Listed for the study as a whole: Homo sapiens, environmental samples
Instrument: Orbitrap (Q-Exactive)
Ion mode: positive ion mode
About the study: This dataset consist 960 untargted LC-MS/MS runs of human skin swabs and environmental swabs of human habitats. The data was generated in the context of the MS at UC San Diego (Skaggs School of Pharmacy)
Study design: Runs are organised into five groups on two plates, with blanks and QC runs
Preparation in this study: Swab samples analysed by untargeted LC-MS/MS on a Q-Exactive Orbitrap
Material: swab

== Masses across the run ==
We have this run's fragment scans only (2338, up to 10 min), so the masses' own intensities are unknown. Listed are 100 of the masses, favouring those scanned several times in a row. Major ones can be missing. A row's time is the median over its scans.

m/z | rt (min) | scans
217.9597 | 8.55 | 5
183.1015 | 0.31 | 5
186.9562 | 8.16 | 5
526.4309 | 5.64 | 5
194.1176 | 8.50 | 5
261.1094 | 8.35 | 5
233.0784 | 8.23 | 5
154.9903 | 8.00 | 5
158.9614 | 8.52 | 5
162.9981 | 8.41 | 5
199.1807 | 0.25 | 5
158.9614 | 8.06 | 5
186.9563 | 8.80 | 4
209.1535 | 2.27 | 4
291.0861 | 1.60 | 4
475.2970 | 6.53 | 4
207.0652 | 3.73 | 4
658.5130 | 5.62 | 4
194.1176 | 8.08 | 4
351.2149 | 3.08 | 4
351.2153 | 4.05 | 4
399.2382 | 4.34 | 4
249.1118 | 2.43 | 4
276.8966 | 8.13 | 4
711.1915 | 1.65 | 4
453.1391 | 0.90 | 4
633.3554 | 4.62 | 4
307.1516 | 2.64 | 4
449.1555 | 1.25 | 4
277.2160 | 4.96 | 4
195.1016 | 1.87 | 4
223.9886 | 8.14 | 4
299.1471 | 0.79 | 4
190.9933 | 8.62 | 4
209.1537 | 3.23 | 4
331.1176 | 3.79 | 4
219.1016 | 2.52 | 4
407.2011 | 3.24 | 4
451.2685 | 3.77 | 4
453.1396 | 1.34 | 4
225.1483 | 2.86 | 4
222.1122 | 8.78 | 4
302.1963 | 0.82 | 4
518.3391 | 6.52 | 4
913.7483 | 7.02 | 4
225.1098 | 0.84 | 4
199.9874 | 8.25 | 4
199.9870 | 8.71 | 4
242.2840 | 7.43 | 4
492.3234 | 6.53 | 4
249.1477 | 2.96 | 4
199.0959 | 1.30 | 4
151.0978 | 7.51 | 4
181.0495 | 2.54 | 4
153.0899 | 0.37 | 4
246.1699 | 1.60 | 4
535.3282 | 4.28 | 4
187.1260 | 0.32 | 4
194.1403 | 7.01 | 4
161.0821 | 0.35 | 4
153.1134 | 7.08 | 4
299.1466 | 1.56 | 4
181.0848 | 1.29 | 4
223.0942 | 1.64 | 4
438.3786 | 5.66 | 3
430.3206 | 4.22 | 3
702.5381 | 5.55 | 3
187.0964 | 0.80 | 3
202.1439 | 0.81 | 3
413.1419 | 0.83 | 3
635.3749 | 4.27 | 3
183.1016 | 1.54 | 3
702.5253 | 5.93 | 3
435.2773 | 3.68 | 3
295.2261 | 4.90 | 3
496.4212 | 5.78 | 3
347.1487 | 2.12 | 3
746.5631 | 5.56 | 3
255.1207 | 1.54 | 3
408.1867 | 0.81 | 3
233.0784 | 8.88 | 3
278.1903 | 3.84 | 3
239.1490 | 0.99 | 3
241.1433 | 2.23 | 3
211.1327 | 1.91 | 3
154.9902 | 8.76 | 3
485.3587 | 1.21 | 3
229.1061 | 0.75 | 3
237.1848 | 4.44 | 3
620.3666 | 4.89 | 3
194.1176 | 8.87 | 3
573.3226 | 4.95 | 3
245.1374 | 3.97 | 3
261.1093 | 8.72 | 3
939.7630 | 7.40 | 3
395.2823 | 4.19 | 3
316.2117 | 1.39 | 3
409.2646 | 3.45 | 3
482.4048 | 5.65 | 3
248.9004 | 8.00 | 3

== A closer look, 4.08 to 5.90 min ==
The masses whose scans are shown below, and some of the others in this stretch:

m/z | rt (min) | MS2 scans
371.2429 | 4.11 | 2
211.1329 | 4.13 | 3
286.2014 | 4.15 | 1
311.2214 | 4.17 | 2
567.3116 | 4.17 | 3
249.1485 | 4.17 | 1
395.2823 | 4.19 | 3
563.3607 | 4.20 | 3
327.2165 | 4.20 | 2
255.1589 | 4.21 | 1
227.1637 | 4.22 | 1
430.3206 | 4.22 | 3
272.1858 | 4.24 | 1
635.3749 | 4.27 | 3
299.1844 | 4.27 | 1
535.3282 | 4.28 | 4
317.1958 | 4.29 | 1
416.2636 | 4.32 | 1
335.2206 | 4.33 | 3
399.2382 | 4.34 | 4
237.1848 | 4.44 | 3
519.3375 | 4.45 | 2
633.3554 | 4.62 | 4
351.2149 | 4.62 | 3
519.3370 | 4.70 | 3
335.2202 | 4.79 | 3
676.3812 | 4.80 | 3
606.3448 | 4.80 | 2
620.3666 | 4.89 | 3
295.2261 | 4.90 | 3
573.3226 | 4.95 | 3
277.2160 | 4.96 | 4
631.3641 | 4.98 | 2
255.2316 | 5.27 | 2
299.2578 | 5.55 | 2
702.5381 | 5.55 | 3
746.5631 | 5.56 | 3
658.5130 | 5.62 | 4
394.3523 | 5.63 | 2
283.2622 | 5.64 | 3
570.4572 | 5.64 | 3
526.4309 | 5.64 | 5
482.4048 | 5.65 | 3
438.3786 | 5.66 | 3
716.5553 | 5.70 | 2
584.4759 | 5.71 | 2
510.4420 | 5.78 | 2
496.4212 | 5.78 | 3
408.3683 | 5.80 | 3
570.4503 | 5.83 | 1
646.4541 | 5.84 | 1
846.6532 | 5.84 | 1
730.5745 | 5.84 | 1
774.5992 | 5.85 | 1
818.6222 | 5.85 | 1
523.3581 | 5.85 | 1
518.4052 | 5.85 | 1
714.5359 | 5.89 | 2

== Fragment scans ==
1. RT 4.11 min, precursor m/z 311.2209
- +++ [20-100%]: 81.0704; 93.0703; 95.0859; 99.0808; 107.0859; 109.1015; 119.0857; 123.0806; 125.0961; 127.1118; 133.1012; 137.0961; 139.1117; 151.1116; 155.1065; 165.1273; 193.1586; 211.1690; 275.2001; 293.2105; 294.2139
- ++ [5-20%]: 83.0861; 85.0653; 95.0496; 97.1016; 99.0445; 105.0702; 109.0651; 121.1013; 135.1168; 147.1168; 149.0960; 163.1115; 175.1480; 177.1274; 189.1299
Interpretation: Composition C18H31O4+; not identified further.
Peak assignments: 81.0704 = C6H9+; 83.0861 = C6H11+; 85.0653 = C5H9O+; 93.0703 = C7H9+; 95.0496 = C6H7O+; 95.0859 = C7H11+; 97.1016 = C7H13+; 99.0445 = C5H7O2+; 99.0808 = C6H11O+; 105.0702 = C8H9+; 107.0859 = C8H11+; 109.0651 = C7H9O+; 109.1015 = C8H13+; 119.0857 = C9H11+ (loss of C9H20O4); 127.1118 = C8H15O+ (loss of C10H16O3); 135.1168 = C10H15+ (loss of C8H16O4); 137.0961 = C9H13O+ (loss of C9H18O3); 139.1117 = C9H15O+ (loss of C9H16O3); 147.1168 = C11H15+ (loss of C7H16O4); 151.1116 = C10H15O+ (loss of C8H16O3); 155.1065 = C9H15O2+ (loss of C9H16O2); 163.1115 = C11H15O+ (loss of C7H16O3); 165.1273 = C11H17O+ (loss of C7H14O3); 175.1480 = C13H19+ (loss of C5H12O4); 177.1274 = C12H17O+ (loss of C6H14O3); 193.1586 = C13H21O+ (loss of C5H10O3); 211.1690 = C13H23O2+ (loss of C5H8O2); 275.2001 = C18H27O2+ (loss of 2 H2O); 293.2105 = C18H29O3+ (loss of H2O)

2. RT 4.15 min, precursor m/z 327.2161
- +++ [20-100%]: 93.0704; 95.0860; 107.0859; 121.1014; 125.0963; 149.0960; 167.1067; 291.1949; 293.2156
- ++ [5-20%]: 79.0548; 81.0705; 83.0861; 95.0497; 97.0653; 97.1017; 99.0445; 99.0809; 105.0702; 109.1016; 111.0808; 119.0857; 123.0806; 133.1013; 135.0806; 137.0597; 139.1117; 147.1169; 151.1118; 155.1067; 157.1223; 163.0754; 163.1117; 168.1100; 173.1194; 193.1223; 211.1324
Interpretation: Likely formula C18H30O5 ([M+H]+, ion C18H31O5+).
Peak assignments: 79.0548 = C6H7+; 81.0705 = C6H9+; 83.0861 = C6H11+; 93.0704 = C7H9+; 95.0497 = C6H7O+; 95.0860 = C7H11+; 97.0653 = C6H9O+; 97.1017 = C7H13+; 99.0445 = C5H7O2+; 99.0809 = C6H11O+; 105.0702 = C8H9+; 107.0859 = C8H11+; 109.1016 = C8H13+; 111.0808 = C7H11O+; 119.0857 = C9H11+; 137.0597 = C8H9O2+ (loss of C10H22O3); 139.1117 = C9H15O+ (loss of C9H16O4); 147.1169 = C11H15+ (loss of C7H16O5); 151.1118 = C10H15O+ (loss of C8H16O4); 155.1067 = C9H15O2+ (loss of C9H16O3); 157.1223 = C9H17O2+ (loss of C9H14O3); 163.0754 = C10H11O2+; 163.1117 = C11H15O+ (loss of C7H16O4); 167.1067 = C10H15O2+ (loss of C8H16O3); 193.1223 = C12H17O2+ (loss of C6H14O3); 211.1324 = C12H19O3+ (loss of C6H12O2); 291.1949 = C18H27O3+ (loss of 2 H2O)

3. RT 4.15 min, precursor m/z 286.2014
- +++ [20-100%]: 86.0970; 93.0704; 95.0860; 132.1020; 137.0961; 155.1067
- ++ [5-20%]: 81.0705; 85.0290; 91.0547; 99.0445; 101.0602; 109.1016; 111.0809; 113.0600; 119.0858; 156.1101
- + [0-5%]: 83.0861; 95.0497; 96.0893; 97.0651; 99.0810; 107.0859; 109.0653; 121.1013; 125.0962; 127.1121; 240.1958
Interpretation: Composition C15H28NO4+; not identified further. Class: Carboxylic acids and derivatives.
Peak assignments: 81.0705 = C6H9+; 85.0290 = C4H5O2+; 86.0970 = C5H12N+; 91.0547 = C7H7+; 93.0704 = C7H9+ (loss of C8H19NO4); 95.0497 = C6H7O+ (loss of C9H21NO3); 95.0860 = C7H11+ (loss of C8H17NO4); 99.0445 = C5H7O2+ (loss of C10H21NO2); 99.0810 = C6H11O+ (loss of C9H17NO3); 101.0602 = C5H9O2+ (loss of C10H19NO2); 107.0859 = C8H11+ (loss of C7H17NO4); 109.1016 = C8H13+ (loss of C7H15NO4); 111.0809 = C7H11O+ (loss of C8H17NO3); 113.0600 = C6H9O2+ (loss of C9H19NO2); 119.0858 = C9H11+; 132.1020 = C6H14NO2+ (loss of C9H14O2); 137.0961 = C9H13O+ (loss of C6H15NO3); 155.1067 = C9H15O2+ (loss of C6H13NO2); 240.1958 = C14H26NO2+ (loss of CH2O2)

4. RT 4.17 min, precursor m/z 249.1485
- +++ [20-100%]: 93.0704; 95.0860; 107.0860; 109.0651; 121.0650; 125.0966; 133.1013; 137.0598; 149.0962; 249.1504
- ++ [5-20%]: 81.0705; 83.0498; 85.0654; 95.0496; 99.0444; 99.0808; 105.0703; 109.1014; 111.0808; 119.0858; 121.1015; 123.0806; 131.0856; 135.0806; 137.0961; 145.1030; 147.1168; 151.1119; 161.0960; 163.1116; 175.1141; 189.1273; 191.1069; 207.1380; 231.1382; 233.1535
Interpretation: Composition C15H21O3+; not identified further.
Peak assignments: 81.0705 = C6H9+ (loss of C9H12O3); 83.0498 = C5H7O+ (loss of C10H14O2); 85.0654 = C5H9O+ (loss of C10H12O2); 93.0704 = C7H9+ (loss of C8H12O3); 95.0496 = C6H7O+ (loss of C9H14O2); 95.0860 = C7H11+ (loss of C8H10O3); 99.0444 = C5H7O2+ (loss of C10H14O); 99.0808 = C6H11O+ (loss of C9H10O2); 105.0703 = C8H9+ (loss of C7H12O3); 107.0860 = C8H11+ (loss of C7H10O3); 109.0651 = C7H9O+ (loss of C8H12O2); 109.1014 = C8H13+ (loss of C7H8O3); 111.0808 = C7H11O+ (loss of C8H10O2); 119.0858 = C9H11+ (loss of C6H10O3); 121.0650 = C8H9O+ (loss of C7H12O2); 131.0856 = C10H11+ (loss of C5H10O3); 137.0598 = C8H9O2+ (loss of C7H12O); 137.0961 = C9H13O+ (loss of C6H8O2); 147.1168 = C11H15+ (loss of C4H6O3); 151.1119 = C10H15O+ (loss of C5H6O2); 161.0960 = C11H13O+ (loss of C4H8O2); 163.1116 = C11H15O+ (loss of C4H6O2); 189.1273 = C13H17O+ (loss of C2H4O2); 191.1069 = C12H15O2+ (loss of C3H6O); 207.1380 = C13H19O2+ (loss of C2H2O); 231.1382 = C15H19O2+ (loss of H2O); 249.1504 = C15H21O3+ (precursor)

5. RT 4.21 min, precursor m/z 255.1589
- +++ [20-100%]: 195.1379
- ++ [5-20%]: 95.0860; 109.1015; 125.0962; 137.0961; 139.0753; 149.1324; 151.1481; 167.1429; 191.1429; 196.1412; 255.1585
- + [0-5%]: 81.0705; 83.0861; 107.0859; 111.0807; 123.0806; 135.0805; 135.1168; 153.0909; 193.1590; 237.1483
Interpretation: Composition C14H23O4+; not identified further.
Peak assignments: 95.0860 = C7H11+ (loss of C7H12O4); 107.0859 = C8H11+ (loss of C6H12O4); 109.1015 = C8H13+ (loss of C6H10O4); 111.0807 = C7H11O+ (loss of C7H12O3); 137.0961 = C9H13O+ (loss of C5H10O3); 139.0753 = C8H11O2+ (loss of C6H12O2); 149.1324 = C11H17+ (loss of C3H6O4); 151.1481 = C11H19+ (loss of C3H4O4); 167.1429 = C11H19O+ (loss of C3H4O3); 191.1429 = C13H19O+ (loss of CH2O2 + H2O); 195.1379 = C12H19O2+ (loss of C2H4O2); 255.1585 = C14H23O4+ (precursor)

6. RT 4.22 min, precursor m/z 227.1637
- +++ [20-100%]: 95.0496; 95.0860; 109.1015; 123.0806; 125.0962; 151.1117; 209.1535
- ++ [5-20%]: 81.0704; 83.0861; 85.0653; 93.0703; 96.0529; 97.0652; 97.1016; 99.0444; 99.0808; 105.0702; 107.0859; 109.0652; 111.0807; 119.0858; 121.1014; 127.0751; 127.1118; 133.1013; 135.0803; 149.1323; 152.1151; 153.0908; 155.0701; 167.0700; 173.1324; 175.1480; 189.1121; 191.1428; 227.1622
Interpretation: Composition C13H23O3+; not identified further.
Peak assignments: 81.0704 = C6H9+ (loss of C7H14O3); 83.0861 = C6H11+ (loss of C7H12O3); 85.0653 = C5H9O+ (loss of C8H14O2); 93.0703 = C7H9+ (loss of C6H14O3); 95.0496 = C6H7O+ (loss of C7H16O2); 95.0860 = C7H11+ (loss of C6H12O3); 97.0652 = C6H9O+ (loss of C7H14O2); 97.1016 = C7H13+ (loss of C6H10O3); 99.0444 = C5H7O2+ (loss of C8H16O); 99.0808 = C6H11O+ (loss of C7H12O2); 105.0702 = C8H9+; 107.0859 = C8H11+ (loss of C5H12O3); 109.0652 = C7H9O+ (loss of C6H14O2); 109.1015 = C8H13+ (loss of C5H10O3); 111.0807 = C7H11O+ (loss of C6H12O2); 119.0858 = C9H11+; 127.0751 = C7H11O2+ (loss of C6H12O); 127.1118 = C8H15O+ (loss of C5H8O2); 149.1323 = C11H17+ (loss of C2H6O3); 151.1117 = C10H15O+ (loss of C3H8O2); 155.0701 = C8H11O3+ (loss of C5H12); 173.1324 = C13H17+ (loss of 3 H2O); 191.1428 = C13H19O+ (loss of 2 H2O); 209.1535 = C13H21O2+ (loss of H2O); 227.1622 = C13H23O3+ (precursor)

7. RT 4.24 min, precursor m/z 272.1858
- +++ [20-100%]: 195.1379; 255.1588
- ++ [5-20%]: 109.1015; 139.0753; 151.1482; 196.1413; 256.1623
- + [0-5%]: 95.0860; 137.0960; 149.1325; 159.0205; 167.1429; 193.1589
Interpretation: Composition C14H26NO4+; not identified further.
Peak assignments: 95.0860 = C7H11+ (loss of C7H15NO4); 109.1015 = C8H13+ (loss of C6H13NO4); 139.0753 = C8H11O2+ (loss of C6H15NO2); 149.1325 = C11H17+ (loss of C3H9NO4); 151.1482 = C11H19+ (loss of C3H7NO4); 195.1379 = C12H19O2+ (loss of C2H7NO2); 255.1588 = C14H23O4+ (loss of NH3)

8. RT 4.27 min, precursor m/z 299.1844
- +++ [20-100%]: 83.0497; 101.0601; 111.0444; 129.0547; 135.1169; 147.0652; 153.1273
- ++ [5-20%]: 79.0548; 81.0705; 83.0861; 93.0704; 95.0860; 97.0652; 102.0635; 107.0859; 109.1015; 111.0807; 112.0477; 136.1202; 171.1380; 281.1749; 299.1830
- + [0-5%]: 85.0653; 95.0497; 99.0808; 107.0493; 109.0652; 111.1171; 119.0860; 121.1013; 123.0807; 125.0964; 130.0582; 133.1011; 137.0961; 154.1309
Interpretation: Composition C16H27O5+; not identified further.
Peak assignments: 79.0548 = C6H7+; 81.0705 = C6H9+; 83.0497 = C5H7O+; 83.0861 = C6H11+; 93.0704 = C7H9+; 95.0497 = C6H7O+; 95.0860 = C7H11+; 97.0652 = C6H9O+; 99.0808 = C6H11O+; 101.0601 = C5H9O2+ (loss of C11H18O3); 107.0859 = C8H11+ (loss of C8H16O5); 109.1015 = C8H13+ (loss of C8H14O5); 111.0444 = C6H7O2+ (loss of C10H20O3); 111.0807 = C7H11O+ (loss of C9H16O4); 111.1171 = C8H15+ (loss of C8H12O5); 129.0547 = C6H9O3+ (loss of C10H18O2); 135.1169 = C10H15+ (loss of C6H12O5); 147.0652 = C6H11O4+ (loss of C10H16O); 153.1273 = C10H17O+ (loss of C6H10O4); 171.1380 = C10H19O2+ (loss of C6H8O3); 281.1749 = C16H25O4+ (loss of H2O); 299.1830 = C16H27O5+ (precursor)

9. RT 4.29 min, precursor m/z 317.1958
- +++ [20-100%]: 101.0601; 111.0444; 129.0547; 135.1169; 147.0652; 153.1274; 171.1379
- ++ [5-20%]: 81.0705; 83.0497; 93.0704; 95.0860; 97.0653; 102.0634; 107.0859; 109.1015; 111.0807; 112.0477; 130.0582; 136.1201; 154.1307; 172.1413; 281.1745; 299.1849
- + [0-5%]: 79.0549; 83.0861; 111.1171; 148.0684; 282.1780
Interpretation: Likely formula C16H28O6 ([M+H]+, ion C16H29O6+).
Peak assignments: 81.0705 = C6H9+; 83.0497 = C5H7O+; 83.0861 = C6H11+; 93.0704 = C7H9+; 95.0860 = C7H11+; 97.0653 = C6H9O+; 101.0601 = C5H9O2+; 107.0859 = C8H11+; 109.1015 = C8H13+; 111.0444 = C6H7O2+; 111.0807 = C7H11O+; 129.0547 = C6H9O3+ (loss of C10H20O3); 135.1169 = C10H15+ (loss of C6H14O6); 147.0652 = C6H11O4+ (loss of C10H18O2); 153.1274 = C10H17O+ (loss of C6H12O5); 171.1379 = C10H19O2+ (loss of C6H10O4); 281.1745 = C16H25O4+ (loss of 2 H2O); 299.1849 = C16H27O5+ (loss of H2O)

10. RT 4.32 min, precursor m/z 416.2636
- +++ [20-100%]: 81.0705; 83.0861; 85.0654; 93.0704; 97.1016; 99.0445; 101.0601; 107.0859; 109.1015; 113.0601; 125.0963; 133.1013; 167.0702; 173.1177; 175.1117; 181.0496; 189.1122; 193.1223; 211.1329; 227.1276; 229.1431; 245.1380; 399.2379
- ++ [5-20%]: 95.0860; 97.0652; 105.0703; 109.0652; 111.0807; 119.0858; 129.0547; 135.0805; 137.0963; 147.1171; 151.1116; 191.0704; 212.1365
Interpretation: Likely formula C21H34O7 ([M+NH4]+, ion C21H38NO7+).
Peak assignments: 81.0705 = C6H9+; 83.0861 = C6H11+; 85.0654 = C5H9O+; 93.0704 = C7H9+; 95.0860 = C7H11+; 97.0652 = C6H9O+; 97.1016 = C7H13+; 99.0445 = C5H7O2+; 101.0601 = C5H9O2+; 105.0703 = C8H9+; 107.0859 = C8H11+; 109.0652 = C7H9O+; 109.1015 = C8H13+; 111.0807 = C7H11O+; 113.0601 = C6H9O2+; 119.0858 = C9H11+; 129.0547 = C6H9O3+; 137.0963 = C9H13O+; 147.1171 = C11H15+; 151.1116 = C10H15O+; 167.0702 = C9H11O3+; 173.1177 = C9H17O3+; 175.1117 = C12H15O+; 181.0496 = C9H9O4+; 189.1122 = C9H17O4+; 191.0704 = C11H11O3+; 193.1223 = C12H17O2+; 211.1329 = C12H19O3+; 227.1276 = C12H19O4+ (loss of C9H19NO3); 229.1431 = C12H21O4+ (loss of C9H17NO3); 245.1380 = C12H21O5+ (loss of C9H17NO2); 399.2379 = C21H35O7+ (loss of NH3)

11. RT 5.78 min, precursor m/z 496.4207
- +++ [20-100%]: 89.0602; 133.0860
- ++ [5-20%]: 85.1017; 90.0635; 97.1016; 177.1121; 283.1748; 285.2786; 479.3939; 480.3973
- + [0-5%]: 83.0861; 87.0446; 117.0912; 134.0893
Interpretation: [M+NH4]+ of C26H54O7; a weak lead is 3,6,9,12,15,18-Hexaoxadotriacontan-1-ol, CCCCCCCCCCCCCCOCCOCCOCCOCCOCCOCCO or something close to it. Class: Organooxygen compounds.
Peak assignments: 85.1017 = C6H13+; 97.1016 = C7H13+; 283.1748 = C12H27O7+; 479.3939 = C26H55O7+ (loss of NH3)

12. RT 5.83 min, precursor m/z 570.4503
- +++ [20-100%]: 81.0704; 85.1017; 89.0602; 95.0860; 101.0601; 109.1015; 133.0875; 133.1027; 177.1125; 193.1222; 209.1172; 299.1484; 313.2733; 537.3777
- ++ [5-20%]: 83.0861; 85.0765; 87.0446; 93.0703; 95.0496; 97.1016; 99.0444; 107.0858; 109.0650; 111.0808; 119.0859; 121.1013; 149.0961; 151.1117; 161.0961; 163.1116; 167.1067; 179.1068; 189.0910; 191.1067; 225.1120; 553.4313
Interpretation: By mass alone: 119.0859 C9H11+, 111.0808 C7H11O+, 109.1015 C8H13+, 109.0650 C7H9O+, 107.0858 C8H11+, 101.0601 C5H9O2+, 99.0444 C5H7O2+, 97.1016 C7H13+, 95.0860 C7H11+, 95.0496 C6H7O+, 93.0703 C7H9+, 89.0602 C4H9O2+, 87.0446 C4H7O2+, 85.1017 C6H13+, 85.0765 C4H9N2+, 83.0861 C6H11+, 81.0704 C6H9+. Often a marker: 89.0602 (polyethylene glycol unit); isomers are possible. Formula: undetermined. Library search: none.

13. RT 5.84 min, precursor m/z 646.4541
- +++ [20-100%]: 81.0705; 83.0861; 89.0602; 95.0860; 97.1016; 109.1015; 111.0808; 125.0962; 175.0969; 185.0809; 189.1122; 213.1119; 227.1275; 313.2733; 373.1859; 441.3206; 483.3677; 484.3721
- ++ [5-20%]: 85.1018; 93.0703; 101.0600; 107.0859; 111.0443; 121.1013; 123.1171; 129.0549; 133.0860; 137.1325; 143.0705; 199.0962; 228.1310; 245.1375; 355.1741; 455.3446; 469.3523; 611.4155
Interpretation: Tentative composition C34H64NO10+.
Peak assignments: 81.0705 = C6H9+; 83.0861 = C6H11+; 85.1018 = C6H13+; 93.0703 = C7H9+; 95.0860 = C7H11+; 97.1016 = C7H13+; 101.0600 = C5H9O2+; 107.0859 = C8H11+; 109.1015 = C8H13+; 111.0443 = C6H7O2+; 111.0808 = C7H11O+; 123.1171 = C9H15+; 129.0549 = C6H9O3+; 137.1325 = C10H17+; 143.0705 = C7H11O3+; 175.0969 = C8H15O4+; 185.0809 = C9H13O4+; 189.1122 = C9H17O4+; 199.0962 = C10H15O4+; 213.1119 = C11H17O4+; 227.1275 = C12H19O4+; 245.1375 = C12H21O5+; 313.2733 = C19H37O3+; 355.1741 = C18H27O7+; 373.1859 = C18H29O8+; 441.3206 = C25H45O6+; 469.3523 = C27H49O6+ (loss of C7H15NO4); 483.3677 = C28H51O6+ (loss of C6H13NO4); 611.4155 = C34H59O9+ (loss of H2O + NH3)

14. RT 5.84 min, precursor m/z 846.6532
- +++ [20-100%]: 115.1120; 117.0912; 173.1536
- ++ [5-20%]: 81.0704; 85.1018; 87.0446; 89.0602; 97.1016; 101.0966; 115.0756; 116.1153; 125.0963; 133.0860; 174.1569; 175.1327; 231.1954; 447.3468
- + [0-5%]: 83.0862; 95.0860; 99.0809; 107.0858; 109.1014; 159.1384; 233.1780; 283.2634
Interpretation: Likely formula C43H88O14 ([M+NH4]+, ion C43H92NO14+). Class: Organooxygen compounds.
Peak assignments: 81.0704 = C6H9+; 85.1018 = C6H13+; 87.0446 = C4H7O2+; 89.0602 = C4H9O2+; 95.0860 = C7H11+; 97.1016 = C7H13+; 101.0966 = C6H13O+; 109.1014 = C8H13+; 115.0756 = C6H11O2+; 115.1120 = C7H15O+; 117.0912 = C6H13O2+; 173.1536 = C10H21O2+; 175.1327 = C9H19O3+; 231.1954 = C13H27O3+; 283.2634 = C18H35O2+; 447.3468 = C28H47O4+
Structure candidates for C43H88O14 [M+NH4]+, most likely first: CCCCOCC(C)OCC(C)OCC(C)OCC(C)OCC(C)OCC(C)OCC(C)OCC(C)OCC(C)OCC(C)OCC(C)OCC(C)OCC(C)O (in silico): 0.17; CCCCOC(C)COC(C)COC(C)COC(C)COC(C)COC(C)COC(C)COC(C)COC(C)COC(C)COC(C)COC(C)COC(C)CO: 0.09; none of these: 0.74

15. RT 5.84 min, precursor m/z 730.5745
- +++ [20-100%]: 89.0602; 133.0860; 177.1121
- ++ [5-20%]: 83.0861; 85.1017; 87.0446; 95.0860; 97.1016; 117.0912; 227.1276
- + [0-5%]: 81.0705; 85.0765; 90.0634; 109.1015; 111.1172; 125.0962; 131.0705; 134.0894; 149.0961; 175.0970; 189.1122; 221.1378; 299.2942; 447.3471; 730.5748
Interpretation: By mass alone: 117.0912 C6H13O2+, 97.1016 C7H13+, 95.0860 C7H11+, 89.0602 C4H9O2+, 87.0446 C4H7O2+, 85.1017 C6H13+, 83.0861 C6H11+. Often a marker: 89.0602 (polyethylene glycol unit); isomers are possible. Formula: undetermined. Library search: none.

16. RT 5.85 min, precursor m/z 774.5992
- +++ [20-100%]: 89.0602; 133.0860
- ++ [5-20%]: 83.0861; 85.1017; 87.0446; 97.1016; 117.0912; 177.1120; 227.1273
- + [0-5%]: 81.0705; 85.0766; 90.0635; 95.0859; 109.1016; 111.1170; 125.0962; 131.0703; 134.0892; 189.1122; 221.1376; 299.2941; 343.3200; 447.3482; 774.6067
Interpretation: By mass alone: 117.0912 C6H13O2+, 97.1016 C7H13+, 89.0602 C4H9O2+, 87.0446 C4H7O2+, 85.1017 C6H13+, 83.0861 C6H11+. Often a marker: 89.0602 (polyethylene glycol unit); isomers are possible. Formula: undetermined. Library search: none.

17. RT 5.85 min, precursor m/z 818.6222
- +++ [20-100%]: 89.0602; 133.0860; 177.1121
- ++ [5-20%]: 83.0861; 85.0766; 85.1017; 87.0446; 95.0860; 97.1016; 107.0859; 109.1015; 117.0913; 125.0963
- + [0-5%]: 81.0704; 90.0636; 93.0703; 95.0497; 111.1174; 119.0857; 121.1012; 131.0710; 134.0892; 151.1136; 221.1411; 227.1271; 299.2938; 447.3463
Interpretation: Likely formula C41H84O14 ([M+NH4]+, ion C41H88NO14+).
Peak assignments: 81.0704 = C6H9+; 83.0861 = C6H11+; 85.1017 = C6H13+; 87.0446 = C4H7O2+; 89.0602 = C4H9O2+; 95.0860 = C7H11+; 97.1016 = C7H13+; 107.0859 = C8H11+; 109.1015 = C8H13+; 111.1174 = C8H15+; 117.0913 = C6H13O2+; 131.0710 = C6H11O3+; 177.1121 = C8H17O4+
Structure candidates for C41H84O14 [M+NH4]+, most likely first: CCCCCCCCCCCCCCCOCCOCCOCCOCCOCCOCCOCCOCCOCCOCCOCCOCCOCCO: 0.50; none of these: 0.50

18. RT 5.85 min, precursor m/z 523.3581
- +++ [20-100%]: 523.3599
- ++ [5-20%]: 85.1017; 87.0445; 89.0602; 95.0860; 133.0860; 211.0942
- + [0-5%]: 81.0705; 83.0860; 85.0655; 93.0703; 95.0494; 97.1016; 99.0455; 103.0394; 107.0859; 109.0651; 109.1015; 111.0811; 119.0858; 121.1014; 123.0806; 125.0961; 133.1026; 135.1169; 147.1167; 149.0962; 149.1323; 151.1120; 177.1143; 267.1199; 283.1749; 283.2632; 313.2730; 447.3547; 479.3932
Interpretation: Appears at about the same time as scan 11, and the two masses fit one molecule, C26H54O7, as [M+NH4]+ there and [M+2Na-H]+ here. Without that clue: Tentative composition C28H52NaO7+.
Peak assignments: 81.0705 = C6H9+; 83.0860 = C6H11+; 85.0655 = C5H9O+; 85.1017 = C6H13+; 87.0445 = C4H7O2+; 93.0703 = C7H9+; 95.0494 = C6H7O+; 95.0860 = C7H11+; 97.1016 = C7H13+; 103.0394 = C4H7O3+; 107.0859 = C8H11+; 109.0651 = C7H9O+; 109.1015 = C8H13+; 111.0811 = C7H11O+; 119.0858 = C9H11+; 135.1169 = C10H15+; 147.1167 = C11H15+; 149.1323 = C11H17+; 151.1120 = C10H15O+; 211.0942 = C9H16NaO4+; 267.1199 = C12H20NaO5+; 283.1749 = C12H27O7+; 283.2632 = C18H35O2+; 313.2730 = C19H37O3+; 523.3599 = C28H52NaO7+ (precursor)

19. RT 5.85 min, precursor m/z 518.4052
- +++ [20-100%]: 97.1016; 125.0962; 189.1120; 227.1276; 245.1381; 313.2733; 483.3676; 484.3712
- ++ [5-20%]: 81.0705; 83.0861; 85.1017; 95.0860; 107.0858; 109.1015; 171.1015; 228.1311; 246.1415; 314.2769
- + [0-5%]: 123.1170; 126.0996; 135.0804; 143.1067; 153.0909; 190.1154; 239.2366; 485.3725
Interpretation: Tentative composition C28H56NO7+.
Peak assignments: 81.0705 = C6H9+; 83.0861 = C6H11+; 85.1017 = C6H13+; 95.0860 = C7H11+; 97.1016 = C7H13+; 107.0858 = C8H11+; 109.1015 = C8H13+; 171.1015 = C9H15O3+; 189.1120 = C9H17O4+; 227.1276 = C12H19O4+; 239.2366 = C16H31O+; 245.1381 = C12H21O5+; 313.2733 = C19H37O3+; 483.3676 = C28H51O6+ (loss of H2O + NH3)

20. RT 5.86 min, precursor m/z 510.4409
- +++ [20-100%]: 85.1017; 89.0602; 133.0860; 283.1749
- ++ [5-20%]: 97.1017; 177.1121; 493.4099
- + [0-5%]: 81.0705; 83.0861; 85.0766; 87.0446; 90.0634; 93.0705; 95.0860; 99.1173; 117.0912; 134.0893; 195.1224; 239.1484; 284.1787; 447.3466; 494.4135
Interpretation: By mass alone: 97.1017 C7H13+, 89.0602 C4H9O2+, 85.1017 C6H13+. Often a marker: 89.0602 (polyethylene glycol unit); isomers are possible. Formula: undetermined. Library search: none.

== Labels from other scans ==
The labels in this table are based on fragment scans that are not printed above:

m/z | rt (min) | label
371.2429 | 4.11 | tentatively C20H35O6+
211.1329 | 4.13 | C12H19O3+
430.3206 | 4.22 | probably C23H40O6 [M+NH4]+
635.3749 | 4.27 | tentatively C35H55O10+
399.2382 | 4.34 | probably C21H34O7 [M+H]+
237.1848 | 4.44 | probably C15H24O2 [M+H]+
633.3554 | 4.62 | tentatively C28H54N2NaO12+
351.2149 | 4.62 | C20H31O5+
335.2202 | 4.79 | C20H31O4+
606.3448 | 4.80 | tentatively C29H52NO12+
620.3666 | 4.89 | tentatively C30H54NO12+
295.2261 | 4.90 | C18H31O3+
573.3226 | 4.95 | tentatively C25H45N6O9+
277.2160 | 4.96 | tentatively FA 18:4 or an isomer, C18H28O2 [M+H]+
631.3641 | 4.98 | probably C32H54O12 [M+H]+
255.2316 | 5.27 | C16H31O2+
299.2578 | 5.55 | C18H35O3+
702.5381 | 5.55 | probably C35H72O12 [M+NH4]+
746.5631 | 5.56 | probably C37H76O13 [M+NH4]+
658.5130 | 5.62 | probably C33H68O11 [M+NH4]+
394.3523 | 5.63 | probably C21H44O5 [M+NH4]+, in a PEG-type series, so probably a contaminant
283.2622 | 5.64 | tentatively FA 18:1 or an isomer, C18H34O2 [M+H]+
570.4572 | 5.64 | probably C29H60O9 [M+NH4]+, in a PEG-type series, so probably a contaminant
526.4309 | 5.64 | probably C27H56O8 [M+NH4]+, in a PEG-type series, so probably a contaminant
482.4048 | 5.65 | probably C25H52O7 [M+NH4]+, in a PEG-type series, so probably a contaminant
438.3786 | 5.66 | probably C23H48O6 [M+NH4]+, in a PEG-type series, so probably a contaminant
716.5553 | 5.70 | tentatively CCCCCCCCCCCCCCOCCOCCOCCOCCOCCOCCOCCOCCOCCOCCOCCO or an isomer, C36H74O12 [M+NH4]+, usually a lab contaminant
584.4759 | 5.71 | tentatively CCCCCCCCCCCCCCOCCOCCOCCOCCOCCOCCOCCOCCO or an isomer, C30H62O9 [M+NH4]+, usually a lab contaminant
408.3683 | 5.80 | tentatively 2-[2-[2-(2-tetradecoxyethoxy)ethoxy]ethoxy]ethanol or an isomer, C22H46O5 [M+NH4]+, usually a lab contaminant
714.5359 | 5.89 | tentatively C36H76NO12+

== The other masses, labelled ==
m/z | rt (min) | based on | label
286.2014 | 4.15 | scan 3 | C15H28NO4+
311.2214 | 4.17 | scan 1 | C18H31O4+
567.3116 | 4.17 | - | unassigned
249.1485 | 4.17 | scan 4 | C15H21O3+
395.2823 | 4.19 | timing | probably [M+H-H2O]+ of the molecule that gives 430.3206 (C23H40O6)
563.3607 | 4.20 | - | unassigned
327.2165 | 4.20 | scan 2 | probably C18H30O5 [M+H]+
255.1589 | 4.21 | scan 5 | C14H23O4+
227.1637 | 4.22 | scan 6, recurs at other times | C13H23O3+ (perhaps background, or a peak's tail)
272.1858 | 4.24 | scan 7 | C14H26NO4+
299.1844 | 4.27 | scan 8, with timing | probably [M+H-H2O]+ of the molecule that gives 317.1958 (C16H28O6)
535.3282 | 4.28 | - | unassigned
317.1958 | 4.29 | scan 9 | probably C16H28O6 [M+H]+
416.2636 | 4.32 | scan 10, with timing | probably [M+NH4]+ of the molecule that gives 399.2382 (C21H34O7)
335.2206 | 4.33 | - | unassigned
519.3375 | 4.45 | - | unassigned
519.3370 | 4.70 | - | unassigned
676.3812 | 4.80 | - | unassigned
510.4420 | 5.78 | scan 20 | unassigned
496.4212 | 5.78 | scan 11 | tentatively 3,6,9,12,15,18-Hexaoxadotriacontan-1-ol or an isomer, C26H54O7 [M+NH4]+, usually a lab contaminant
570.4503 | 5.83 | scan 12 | unassigned
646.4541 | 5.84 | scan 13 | tentatively C34H64NO10+
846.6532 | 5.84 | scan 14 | probably C43H88O14 [M+NH4]+
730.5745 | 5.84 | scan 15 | unassigned
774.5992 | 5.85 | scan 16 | unassigned
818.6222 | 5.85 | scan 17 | probably C41H84O14 [M+NH4]+
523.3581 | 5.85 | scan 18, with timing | tentatively C28H52NaO7+, though it may just be [M+2Na-H]+ of the molecule that gives 496.4212 (tentatively 3,6,9,12,15,18-Hexaoxadotriacontan-1-ol or an isomer), usually a lab contaminant
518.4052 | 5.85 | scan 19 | tentatively C28H56NO7+

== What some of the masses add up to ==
- At 4.22 min, 2 masses probably come from one molecule, C23H40O6: 430.3206 [M+NH4]+ and 395.2823 [M+H-H2O]+.
- At 4.29 min, 2 masses probably come from one molecule, C16H28O6: 317.1958 [M+H]+ and 299.1844 [M+H-H2O]+.
- At 4.34 min, 2 masses probably come from one molecule, C21H34O7: 399.2382 [M+H]+ and 416.2636 [M+NH4]+.